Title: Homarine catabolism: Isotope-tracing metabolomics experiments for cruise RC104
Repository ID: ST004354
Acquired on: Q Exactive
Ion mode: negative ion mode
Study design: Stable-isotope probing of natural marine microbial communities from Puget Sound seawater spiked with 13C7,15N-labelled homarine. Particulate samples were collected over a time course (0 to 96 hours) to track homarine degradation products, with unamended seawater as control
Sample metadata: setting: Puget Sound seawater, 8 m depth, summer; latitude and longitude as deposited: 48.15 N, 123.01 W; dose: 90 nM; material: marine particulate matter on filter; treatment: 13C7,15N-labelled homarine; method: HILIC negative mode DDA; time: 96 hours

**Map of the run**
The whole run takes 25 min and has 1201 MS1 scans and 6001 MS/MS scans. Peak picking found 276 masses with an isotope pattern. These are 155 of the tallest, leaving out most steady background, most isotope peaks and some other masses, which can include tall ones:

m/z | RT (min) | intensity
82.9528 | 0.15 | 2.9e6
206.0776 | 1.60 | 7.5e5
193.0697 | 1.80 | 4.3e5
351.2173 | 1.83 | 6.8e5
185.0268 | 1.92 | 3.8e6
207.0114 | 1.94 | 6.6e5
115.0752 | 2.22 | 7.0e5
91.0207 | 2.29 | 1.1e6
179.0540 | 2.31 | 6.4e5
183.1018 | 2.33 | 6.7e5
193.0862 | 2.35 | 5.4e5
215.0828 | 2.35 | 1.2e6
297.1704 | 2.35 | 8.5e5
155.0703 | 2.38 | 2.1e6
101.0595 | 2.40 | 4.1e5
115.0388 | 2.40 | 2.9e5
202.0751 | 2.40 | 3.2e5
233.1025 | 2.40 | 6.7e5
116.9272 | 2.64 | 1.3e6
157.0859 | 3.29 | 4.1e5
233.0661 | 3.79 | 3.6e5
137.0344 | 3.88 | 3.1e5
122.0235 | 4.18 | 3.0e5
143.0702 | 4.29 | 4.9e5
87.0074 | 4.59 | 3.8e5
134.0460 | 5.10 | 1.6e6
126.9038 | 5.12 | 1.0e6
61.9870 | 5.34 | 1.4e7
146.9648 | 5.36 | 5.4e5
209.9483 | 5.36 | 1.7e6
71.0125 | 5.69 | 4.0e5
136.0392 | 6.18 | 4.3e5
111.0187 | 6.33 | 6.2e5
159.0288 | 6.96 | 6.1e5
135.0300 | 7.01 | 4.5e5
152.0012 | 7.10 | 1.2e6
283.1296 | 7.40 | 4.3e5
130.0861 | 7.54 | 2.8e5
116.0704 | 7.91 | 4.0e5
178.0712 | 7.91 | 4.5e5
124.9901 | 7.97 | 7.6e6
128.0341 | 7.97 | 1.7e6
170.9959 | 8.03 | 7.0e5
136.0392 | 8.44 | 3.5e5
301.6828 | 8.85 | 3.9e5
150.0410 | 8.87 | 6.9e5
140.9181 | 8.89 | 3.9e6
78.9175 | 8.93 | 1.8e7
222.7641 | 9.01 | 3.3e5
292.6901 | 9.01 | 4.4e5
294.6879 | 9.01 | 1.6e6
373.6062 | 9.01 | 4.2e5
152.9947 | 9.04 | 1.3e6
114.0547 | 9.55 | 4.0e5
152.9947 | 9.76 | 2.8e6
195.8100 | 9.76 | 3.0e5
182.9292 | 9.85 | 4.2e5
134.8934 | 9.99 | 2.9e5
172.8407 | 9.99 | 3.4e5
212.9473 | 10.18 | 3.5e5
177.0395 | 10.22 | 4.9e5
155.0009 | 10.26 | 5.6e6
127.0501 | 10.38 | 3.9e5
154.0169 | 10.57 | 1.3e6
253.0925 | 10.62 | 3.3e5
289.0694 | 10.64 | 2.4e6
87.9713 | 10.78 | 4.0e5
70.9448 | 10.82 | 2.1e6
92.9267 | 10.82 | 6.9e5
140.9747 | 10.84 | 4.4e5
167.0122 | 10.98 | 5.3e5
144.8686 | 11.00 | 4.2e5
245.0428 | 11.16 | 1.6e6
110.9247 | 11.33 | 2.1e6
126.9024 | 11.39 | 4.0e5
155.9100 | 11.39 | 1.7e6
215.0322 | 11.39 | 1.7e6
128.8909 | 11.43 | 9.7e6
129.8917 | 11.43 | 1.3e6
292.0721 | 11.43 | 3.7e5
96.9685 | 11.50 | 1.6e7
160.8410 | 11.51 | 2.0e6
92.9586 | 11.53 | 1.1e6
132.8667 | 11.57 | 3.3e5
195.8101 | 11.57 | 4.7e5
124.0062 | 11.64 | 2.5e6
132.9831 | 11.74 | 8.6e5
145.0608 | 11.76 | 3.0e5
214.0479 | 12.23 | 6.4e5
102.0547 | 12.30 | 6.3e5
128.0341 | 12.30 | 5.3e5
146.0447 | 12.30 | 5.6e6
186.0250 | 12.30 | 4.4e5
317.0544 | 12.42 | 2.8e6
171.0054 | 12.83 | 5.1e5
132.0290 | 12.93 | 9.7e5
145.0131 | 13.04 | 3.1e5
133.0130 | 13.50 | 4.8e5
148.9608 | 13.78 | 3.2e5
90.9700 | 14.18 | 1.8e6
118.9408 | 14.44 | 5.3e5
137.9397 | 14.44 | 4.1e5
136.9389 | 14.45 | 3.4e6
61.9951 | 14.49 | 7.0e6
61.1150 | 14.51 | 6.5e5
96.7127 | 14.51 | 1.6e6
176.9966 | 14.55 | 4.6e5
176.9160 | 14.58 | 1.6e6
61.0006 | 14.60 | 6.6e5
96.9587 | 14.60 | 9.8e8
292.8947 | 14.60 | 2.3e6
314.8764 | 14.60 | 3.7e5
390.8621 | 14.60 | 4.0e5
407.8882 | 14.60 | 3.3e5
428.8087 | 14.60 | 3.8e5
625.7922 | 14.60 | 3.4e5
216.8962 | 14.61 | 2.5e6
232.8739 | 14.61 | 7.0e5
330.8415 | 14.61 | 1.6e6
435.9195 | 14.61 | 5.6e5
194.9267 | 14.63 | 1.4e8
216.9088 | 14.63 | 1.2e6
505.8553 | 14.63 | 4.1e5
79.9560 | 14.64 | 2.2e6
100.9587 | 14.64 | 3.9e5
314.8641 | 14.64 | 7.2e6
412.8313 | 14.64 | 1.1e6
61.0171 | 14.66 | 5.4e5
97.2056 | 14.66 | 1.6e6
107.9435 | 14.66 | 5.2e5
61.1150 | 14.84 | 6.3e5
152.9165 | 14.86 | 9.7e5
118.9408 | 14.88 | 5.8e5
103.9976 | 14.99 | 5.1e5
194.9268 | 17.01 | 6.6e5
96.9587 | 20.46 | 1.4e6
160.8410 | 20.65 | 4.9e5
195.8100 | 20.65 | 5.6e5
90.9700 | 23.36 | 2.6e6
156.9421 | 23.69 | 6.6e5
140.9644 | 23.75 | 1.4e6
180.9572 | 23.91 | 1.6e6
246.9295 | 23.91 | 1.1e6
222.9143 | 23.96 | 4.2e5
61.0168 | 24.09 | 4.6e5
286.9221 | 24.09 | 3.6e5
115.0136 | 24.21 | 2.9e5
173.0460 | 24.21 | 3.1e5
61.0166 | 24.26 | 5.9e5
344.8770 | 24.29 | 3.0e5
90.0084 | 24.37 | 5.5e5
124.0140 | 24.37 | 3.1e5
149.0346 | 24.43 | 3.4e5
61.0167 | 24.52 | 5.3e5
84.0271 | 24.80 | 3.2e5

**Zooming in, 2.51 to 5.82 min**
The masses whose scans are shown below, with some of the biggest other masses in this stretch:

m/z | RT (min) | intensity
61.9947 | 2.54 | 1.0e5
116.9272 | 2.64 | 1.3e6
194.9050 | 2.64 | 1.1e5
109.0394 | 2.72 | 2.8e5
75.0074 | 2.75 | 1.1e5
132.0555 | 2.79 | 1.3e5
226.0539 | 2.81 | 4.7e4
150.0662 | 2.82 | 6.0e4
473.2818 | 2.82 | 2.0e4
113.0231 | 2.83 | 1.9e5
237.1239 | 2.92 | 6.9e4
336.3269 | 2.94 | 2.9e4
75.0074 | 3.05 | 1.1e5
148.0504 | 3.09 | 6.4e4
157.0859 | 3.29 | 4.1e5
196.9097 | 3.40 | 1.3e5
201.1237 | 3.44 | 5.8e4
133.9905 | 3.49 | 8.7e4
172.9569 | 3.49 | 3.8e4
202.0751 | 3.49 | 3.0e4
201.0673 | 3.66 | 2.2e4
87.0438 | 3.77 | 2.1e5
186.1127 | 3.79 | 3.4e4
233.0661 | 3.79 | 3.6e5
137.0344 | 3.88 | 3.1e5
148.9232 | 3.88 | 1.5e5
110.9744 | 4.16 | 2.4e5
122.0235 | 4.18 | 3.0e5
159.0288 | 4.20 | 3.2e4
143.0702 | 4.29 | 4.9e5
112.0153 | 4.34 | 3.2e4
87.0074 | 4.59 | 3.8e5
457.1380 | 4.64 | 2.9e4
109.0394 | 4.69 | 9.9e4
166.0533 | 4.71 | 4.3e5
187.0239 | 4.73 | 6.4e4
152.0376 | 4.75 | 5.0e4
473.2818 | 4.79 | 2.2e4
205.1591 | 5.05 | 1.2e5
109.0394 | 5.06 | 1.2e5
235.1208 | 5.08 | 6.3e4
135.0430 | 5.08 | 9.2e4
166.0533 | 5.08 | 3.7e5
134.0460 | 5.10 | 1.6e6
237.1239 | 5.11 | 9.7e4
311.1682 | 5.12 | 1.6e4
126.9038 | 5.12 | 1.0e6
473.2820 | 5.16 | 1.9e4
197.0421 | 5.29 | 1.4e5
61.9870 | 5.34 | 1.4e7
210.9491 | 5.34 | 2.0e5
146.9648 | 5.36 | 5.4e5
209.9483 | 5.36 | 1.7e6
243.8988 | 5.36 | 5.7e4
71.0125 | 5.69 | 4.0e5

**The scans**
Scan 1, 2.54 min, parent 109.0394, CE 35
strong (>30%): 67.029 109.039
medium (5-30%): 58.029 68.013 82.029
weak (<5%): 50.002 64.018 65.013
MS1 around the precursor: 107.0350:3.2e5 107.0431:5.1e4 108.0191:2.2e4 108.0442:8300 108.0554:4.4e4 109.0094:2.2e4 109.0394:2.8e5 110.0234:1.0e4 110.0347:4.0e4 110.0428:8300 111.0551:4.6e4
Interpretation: Precursor loses HCN to 82.029, C2H2O to 67.029. No formula scored well. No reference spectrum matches.

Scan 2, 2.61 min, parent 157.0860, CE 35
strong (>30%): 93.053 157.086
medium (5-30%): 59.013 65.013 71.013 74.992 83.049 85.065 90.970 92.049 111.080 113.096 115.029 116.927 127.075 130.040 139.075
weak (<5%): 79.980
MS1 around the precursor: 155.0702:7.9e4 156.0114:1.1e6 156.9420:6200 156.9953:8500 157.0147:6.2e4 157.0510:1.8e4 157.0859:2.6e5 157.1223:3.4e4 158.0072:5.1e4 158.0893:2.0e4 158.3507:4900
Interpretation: Tentative composition C8H13O3-. Possibly formed in the source.

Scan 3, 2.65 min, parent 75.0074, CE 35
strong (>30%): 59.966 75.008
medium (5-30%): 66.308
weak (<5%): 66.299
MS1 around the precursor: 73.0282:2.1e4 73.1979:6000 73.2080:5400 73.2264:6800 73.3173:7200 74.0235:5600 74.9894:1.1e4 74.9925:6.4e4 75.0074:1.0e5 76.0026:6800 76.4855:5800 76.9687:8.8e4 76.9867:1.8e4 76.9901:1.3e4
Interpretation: Likely inorganic or metal-containing ion. This scan alone may not settle the call.

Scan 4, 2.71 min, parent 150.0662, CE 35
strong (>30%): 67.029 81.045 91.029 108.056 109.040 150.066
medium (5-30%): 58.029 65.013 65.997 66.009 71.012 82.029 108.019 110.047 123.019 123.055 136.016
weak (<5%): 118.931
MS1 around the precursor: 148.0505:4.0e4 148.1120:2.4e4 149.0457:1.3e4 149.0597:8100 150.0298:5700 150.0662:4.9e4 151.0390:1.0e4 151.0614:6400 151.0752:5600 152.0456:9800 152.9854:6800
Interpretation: Precursor loses HCN to 123.055, C2H2O to 108.056. No formula scored well. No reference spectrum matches.

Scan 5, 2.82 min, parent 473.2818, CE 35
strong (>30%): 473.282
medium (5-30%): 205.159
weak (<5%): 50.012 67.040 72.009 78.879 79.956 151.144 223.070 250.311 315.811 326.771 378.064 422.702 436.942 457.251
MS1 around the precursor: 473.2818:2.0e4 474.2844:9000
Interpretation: Tentative composition C28H42O4P-. This scan alone may not settle the call.
Peaks: m/z 473.282 C28H42O4P- (precursor); m/z 457.251 C27H38O4P- (loss of CH4); m/z 205.159 C14H21O-
Chance of each structure for C28H43O4P [M-H]-: bis(3,5-ditert-butyl-4-hydroxyphenyl)phosphinic acid, CC(C)(C)c1cc(P(=O)(O)c2cc(C(C)(C)C)c(O)c(C(C)(C)C)c2)cc(C(C)(C)C)c1O 23%; bis(2,4-ditert-butylphenyl) hydrogen phosphate, CC(C)(C)c1ccc(OP(=O)(O)Oc2ccc(C(C)(C)C)cc2C(C)(C)C)c(C(C)(C)C)c1 10%; CC(C)(C)CC(C)(C)c1ccc(OP(=O)(O)Oc2ccc(C(C)(C)CC(C)(C)C)cc2)cc1 4%; other 63%

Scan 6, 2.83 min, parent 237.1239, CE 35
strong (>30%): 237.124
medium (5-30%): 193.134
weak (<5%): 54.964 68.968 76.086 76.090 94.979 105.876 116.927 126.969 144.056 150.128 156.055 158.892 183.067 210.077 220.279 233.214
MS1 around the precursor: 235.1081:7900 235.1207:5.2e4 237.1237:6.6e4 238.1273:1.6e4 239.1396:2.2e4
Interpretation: The ion is C12H17N2O3-. This scan alone may not settle the call.

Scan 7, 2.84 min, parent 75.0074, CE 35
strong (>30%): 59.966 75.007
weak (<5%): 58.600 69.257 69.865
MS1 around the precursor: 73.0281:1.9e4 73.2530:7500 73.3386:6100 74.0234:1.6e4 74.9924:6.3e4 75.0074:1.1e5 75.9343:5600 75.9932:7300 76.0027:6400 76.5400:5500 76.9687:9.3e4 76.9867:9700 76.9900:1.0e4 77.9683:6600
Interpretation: Likely inorganic or metal-containing ion. This scan alone may not settle the call.

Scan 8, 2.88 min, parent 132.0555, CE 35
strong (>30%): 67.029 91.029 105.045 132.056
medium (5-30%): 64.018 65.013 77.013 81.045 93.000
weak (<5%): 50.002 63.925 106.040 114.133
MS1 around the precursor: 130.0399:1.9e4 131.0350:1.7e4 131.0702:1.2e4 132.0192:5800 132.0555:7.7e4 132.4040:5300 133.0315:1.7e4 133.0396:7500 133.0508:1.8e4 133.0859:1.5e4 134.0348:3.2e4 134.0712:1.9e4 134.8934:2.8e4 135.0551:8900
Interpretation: Tentative composition C7H6N3-. This spectrum alone may not be enough to confirm it.

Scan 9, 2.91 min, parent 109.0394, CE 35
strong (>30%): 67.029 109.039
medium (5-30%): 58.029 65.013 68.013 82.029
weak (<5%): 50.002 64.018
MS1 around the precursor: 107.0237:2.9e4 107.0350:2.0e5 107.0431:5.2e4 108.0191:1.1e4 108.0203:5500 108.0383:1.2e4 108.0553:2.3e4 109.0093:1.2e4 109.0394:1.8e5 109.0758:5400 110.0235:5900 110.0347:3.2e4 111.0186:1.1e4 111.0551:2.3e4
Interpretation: Precursor loses HCN to 82.029, C2H2O to 67.029. No formula scored well. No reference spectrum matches.

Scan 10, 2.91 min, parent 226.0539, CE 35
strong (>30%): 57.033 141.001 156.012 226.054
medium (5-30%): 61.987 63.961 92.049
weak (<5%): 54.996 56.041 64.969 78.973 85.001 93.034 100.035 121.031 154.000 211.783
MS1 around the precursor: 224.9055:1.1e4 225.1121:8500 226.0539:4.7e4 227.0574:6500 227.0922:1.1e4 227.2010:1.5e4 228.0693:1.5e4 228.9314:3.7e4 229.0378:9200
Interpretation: The ion is C10H12NO3S-.

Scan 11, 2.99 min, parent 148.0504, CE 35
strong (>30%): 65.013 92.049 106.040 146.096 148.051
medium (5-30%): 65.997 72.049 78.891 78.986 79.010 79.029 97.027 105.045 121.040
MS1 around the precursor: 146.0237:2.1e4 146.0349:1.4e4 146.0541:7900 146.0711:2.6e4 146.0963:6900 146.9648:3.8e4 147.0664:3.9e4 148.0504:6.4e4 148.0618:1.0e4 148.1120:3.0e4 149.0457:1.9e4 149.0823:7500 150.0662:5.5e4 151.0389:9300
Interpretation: Precursor loses HCN to 121.040, C2H2O to 106.040, HNCO to 105.045. No formula scored well. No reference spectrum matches.

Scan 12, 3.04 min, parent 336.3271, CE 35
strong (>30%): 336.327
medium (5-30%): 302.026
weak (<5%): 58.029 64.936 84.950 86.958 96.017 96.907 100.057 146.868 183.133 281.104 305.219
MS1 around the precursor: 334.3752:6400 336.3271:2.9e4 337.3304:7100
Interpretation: Tentative composition C22H42NO-. This scan alone may not settle the call.

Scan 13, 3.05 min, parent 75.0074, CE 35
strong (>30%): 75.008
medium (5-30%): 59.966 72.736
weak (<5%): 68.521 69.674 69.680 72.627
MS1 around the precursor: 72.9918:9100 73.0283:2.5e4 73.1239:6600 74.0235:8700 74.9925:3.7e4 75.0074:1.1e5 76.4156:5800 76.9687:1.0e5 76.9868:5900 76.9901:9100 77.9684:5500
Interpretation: Likely inorganic or metal-containing ion. This scan alone may not settle the call.

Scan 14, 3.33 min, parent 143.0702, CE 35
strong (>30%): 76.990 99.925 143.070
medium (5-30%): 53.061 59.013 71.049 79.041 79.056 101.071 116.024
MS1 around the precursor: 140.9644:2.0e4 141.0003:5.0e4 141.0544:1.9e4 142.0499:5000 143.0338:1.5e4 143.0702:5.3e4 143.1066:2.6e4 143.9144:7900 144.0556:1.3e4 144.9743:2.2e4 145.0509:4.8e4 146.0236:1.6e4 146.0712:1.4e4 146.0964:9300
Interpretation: Tentative composition C7H11O3-. This scan alone may not settle the call.

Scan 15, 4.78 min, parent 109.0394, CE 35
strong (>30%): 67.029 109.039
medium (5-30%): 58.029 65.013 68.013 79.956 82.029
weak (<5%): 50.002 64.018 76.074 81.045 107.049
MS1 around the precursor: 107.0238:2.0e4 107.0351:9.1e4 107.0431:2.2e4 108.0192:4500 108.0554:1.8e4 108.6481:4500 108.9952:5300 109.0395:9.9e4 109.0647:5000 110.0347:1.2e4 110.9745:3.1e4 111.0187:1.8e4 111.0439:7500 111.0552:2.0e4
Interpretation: Precursor loses HCN to 82.029, C2H2O to 67.029. No formula scored well. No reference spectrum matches.

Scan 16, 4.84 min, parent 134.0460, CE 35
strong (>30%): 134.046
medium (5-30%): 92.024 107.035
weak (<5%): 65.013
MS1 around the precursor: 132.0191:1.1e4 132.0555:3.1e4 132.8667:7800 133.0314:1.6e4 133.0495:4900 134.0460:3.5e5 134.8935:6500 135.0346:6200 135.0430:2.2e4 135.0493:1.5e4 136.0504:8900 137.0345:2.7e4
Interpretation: Tentative composition C5H4N5-. This scan alone may not settle the call.

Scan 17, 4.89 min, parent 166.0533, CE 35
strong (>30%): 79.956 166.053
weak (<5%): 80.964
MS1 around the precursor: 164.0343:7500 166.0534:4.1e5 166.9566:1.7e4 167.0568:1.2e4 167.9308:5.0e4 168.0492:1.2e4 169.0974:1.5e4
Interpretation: Likely inorganic or metal-containing ion. This scan alone may not settle the call.

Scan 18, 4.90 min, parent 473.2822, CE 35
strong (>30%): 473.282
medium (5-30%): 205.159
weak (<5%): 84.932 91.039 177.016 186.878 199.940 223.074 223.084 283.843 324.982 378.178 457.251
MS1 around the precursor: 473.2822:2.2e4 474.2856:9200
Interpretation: Tentative composition C28H42O4P-. This scan alone may not settle the call.
Peaks: m/z 473.282 C28H42O4P- (precursor); m/z 457.251 C27H38O4P- (loss of CH4); m/z 205.159 C14H21O-
Chance of each structure for C28H43O4P [M-H]-: CC(C)(C)CC(C)(C)c1ccc(OP(=O)(O)Oc2ccc(C(C)(C)CC(C)(C)C)cc2)cc1 21%; bis(4-octylphenyl) hydrogen phosphate, CCCCCCCCc1ccc(OP(=O)(O)Oc2ccc(CCCCCCCC)cc2)cc1 4%; bis(2,3-dibutylphenyl) hydrogen phosphate, CCCCc1cccc(OP(=O)(O)Oc2cccc(CCCC)c2CCCC)c1CCCC 4%; bis(3,5-ditert-butyl-4-hydroxyphenyl)phosphinic acid, CC(C)(C)c1cc(P(=O)(O)c2cc(C(C)(C)C)c(O)c(C(C)(C)C)c2)cc(C(C)(C)C)c1O 3%; bis(2,4-ditert-butylphenyl) hydrogen phosphate, CC(C)(C)c1ccc(OP(=O)(O)Oc2ccc(C(C)(C)C)cc2C(C)(C)C)c(C(C)(C)C)c1 3%; other 65%

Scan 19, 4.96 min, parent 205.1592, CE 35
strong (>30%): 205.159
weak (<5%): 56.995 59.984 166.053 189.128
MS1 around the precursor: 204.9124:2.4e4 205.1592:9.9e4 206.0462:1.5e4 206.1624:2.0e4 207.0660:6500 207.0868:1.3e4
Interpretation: Tentative composition C14H21O-. This scan alone may not settle the call.

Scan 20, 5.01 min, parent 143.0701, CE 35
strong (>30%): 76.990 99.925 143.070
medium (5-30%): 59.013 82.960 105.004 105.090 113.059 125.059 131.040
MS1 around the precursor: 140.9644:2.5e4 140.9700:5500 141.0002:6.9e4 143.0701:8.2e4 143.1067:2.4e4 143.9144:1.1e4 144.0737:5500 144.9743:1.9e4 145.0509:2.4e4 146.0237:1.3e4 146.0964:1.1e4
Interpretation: Tentative composition C7H11O3-. This scan alone may not settle the call.

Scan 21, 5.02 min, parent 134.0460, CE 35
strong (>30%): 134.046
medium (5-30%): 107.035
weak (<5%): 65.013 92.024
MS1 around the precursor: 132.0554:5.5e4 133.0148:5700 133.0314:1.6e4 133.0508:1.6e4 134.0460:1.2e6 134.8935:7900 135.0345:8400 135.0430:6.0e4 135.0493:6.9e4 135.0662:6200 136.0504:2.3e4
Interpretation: The ion is C5H4N5-. This scan alone may not settle the call.

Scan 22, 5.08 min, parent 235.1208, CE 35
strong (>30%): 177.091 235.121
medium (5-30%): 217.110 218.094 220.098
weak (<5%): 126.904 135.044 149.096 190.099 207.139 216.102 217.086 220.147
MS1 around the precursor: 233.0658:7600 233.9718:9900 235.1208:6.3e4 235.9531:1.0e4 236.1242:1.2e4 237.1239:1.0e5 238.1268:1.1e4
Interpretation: Precursor loses NH3 to 218.094, H2O to 217.110. Tentative formulas, best first: C11H15N4O2-, score 0.77. Top candidate: [M-H]- of C11H16N4O2. Under C11H15N4O2-: peaks explained: 218.094 C11H12N3O2-, 217.110 C11H13N4O-, 190.099 C10H12N3O-. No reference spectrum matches.

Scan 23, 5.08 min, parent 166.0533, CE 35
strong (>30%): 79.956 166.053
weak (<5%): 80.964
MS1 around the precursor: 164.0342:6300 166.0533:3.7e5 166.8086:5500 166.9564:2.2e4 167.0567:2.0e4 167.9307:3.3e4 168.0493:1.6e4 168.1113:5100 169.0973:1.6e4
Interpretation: Likely inorganic or metal-containing ion. This scan alone may not settle the call.

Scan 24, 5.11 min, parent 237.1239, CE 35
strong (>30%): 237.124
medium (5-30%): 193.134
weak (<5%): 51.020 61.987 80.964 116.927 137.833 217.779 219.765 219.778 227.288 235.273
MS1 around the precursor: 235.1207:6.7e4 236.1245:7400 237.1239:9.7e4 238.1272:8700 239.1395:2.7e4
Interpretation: The ion is C12H17N2O3-. This scan alone may not settle the call.

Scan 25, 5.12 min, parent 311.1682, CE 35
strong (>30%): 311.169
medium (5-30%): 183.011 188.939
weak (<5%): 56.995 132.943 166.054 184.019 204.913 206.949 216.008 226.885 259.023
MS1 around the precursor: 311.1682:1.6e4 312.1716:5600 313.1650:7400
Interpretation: Likely formula C17H28O3S ([M-H]-, ion C17H27O3S-).

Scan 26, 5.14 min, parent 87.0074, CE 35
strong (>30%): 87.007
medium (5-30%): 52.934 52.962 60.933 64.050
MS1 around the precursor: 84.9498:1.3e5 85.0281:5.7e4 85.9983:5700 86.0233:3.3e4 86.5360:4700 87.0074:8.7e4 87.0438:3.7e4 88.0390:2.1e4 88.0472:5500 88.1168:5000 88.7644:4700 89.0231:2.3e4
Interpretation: Likely inorganic or metal-containing ion.

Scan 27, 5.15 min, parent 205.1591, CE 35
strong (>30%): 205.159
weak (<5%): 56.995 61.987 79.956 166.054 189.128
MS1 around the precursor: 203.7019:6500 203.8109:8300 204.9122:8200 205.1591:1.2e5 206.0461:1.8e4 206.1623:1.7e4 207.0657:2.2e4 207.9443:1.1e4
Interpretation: Tentative composition C14H21O-.

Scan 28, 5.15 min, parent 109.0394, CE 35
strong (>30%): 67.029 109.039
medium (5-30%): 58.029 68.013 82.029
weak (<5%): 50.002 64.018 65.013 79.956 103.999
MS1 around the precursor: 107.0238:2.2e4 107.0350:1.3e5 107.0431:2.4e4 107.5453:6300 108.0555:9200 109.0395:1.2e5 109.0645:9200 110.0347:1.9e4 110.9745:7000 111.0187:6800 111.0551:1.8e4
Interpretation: Precursor loses HCN to 82.029, C2H2O to 67.029. No formula scored well. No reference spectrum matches.

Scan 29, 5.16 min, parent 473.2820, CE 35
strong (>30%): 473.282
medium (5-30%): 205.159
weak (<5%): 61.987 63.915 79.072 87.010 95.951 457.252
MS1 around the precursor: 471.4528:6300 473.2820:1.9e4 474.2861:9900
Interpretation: Tentative composition C28H42O4P-. This scan alone may not settle the call.
Peaks: m/z 473.282 C28H42O4P- (precursor); m/z 457.252 C27H38O4P- (loss of CH4); m/z 205.159 C14H21O-
Chance of each structure for C28H43O4P [M-H]-: CC(C)(C)CC(C)(C)c1ccc(OP(=O)(O)Oc2ccc(C(C)(C)CC(C)(C)C)cc2)cc1 20%; bis(4-octylphenyl) hydrogen phosphate, CCCCCCCCc1ccc(OP(=O)(O)Oc2ccc(CCCCCCCC)cc2)cc1 6%; bis(2,4-ditert-butylphenyl) hydrogen phosphate, CC(C)(C)c1ccc(OP(=O)(O)Oc2ccc(C(C)(C)C)cc2C(C)(C)C)c(C(C)(C)C)c1 5%; bis(2,3-dibutylphenyl) hydrogen phosphate, CCCCc1cccc(OP(=O)(O)Oc2cccc(CCCC)c2CCCC)c1CCCC 3%; other 66%

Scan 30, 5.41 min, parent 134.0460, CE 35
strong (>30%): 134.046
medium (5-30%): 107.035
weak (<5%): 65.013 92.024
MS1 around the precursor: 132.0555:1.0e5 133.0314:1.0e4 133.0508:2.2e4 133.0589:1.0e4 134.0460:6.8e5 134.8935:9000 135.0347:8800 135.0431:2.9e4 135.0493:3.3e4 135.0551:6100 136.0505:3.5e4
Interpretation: The ion is C5H4N5-. This scan alone may not settle the call.

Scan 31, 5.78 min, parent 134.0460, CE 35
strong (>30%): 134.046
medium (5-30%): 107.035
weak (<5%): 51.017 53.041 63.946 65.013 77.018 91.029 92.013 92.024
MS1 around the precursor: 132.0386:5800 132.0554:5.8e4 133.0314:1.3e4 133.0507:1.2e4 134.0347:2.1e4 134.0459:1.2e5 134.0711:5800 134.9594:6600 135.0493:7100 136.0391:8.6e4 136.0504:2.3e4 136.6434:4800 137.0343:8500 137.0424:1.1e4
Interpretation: Precursor loses HCN to 107.035. Tentative formulas, best first: C4H8NO4-, score 0.20. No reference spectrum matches.

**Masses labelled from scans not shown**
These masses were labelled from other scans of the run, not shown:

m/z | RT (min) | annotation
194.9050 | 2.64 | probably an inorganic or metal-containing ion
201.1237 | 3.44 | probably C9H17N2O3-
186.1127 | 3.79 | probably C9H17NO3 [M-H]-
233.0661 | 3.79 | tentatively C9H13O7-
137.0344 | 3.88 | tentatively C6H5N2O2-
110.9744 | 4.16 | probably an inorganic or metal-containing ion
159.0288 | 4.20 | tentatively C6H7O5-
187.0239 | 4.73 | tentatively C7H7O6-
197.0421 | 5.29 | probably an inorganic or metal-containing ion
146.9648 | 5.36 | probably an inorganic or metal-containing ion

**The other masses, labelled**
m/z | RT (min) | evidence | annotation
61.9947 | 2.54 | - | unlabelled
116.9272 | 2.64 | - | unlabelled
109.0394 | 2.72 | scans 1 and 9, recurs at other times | unlabelled (perhaps background, or a peak's tail)
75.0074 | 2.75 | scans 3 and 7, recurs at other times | probably an inorganic or metal-containing ion (perhaps background, or a peak's tail)
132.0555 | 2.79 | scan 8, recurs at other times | tentatively C7H6N3- (perhaps background, or a peak's tail)
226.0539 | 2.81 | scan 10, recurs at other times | probably C10H12NO3S- (perhaps background, or a peak's tail)
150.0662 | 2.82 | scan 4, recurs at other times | unlabelled (perhaps background, or a peak's tail)
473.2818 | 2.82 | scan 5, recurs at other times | tentatively C28H42O4P- (perhaps background, or a peak's tail)
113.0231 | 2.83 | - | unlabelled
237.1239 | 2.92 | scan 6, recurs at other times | probably C12H17N2O3- (perhaps background, or a peak's tail)
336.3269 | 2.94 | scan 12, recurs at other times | tentatively C22H42NO- (perhaps background, or a peak's tail)
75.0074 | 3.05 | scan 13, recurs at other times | probably an inorganic or metal-containing ion (perhaps background, or a peak's tail)
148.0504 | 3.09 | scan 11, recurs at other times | unlabelled (perhaps background, or a peak's tail)
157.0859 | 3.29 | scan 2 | tentatively C8H13O3-
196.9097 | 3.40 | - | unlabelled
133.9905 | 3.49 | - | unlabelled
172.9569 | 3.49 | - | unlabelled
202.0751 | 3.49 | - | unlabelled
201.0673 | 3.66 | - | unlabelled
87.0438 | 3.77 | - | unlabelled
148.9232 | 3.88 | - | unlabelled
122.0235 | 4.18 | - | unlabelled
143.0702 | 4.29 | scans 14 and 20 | tentatively C7H11O3-
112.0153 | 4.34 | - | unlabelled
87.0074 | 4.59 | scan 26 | probably an inorganic or metal-containing ion
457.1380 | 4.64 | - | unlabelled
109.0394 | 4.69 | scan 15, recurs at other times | unlabelled (perhaps background, or a peak's tail)
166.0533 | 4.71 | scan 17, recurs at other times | probably an inorganic or metal-containing ion (perhaps background, or a peak's tail)
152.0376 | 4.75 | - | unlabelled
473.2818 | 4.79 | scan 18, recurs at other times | tentatively C28H42O4P- (perhaps background, or a peak's tail)
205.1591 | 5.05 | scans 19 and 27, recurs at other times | tentatively C14H21O- (perhaps background, or a peak's tail)
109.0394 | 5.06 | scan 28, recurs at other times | unlabelled (perhaps background, or a peak's tail)
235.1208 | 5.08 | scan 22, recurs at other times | unlabelled (perhaps background, or a peak's tail)
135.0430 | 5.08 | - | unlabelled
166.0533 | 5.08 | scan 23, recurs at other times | probably an inorganic or metal-containing ion (perhaps background, or a peak's tail)
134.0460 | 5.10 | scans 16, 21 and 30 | tentatively C5H4N5-
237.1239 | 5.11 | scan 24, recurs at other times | probably C12H17N2O3- (perhaps background, or a peak's tail)
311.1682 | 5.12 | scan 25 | probably C17H28O3S [M-H]-
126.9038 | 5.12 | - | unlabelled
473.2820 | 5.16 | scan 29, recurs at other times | tentatively C28H42O4P- (perhaps background, or a peak's tail)
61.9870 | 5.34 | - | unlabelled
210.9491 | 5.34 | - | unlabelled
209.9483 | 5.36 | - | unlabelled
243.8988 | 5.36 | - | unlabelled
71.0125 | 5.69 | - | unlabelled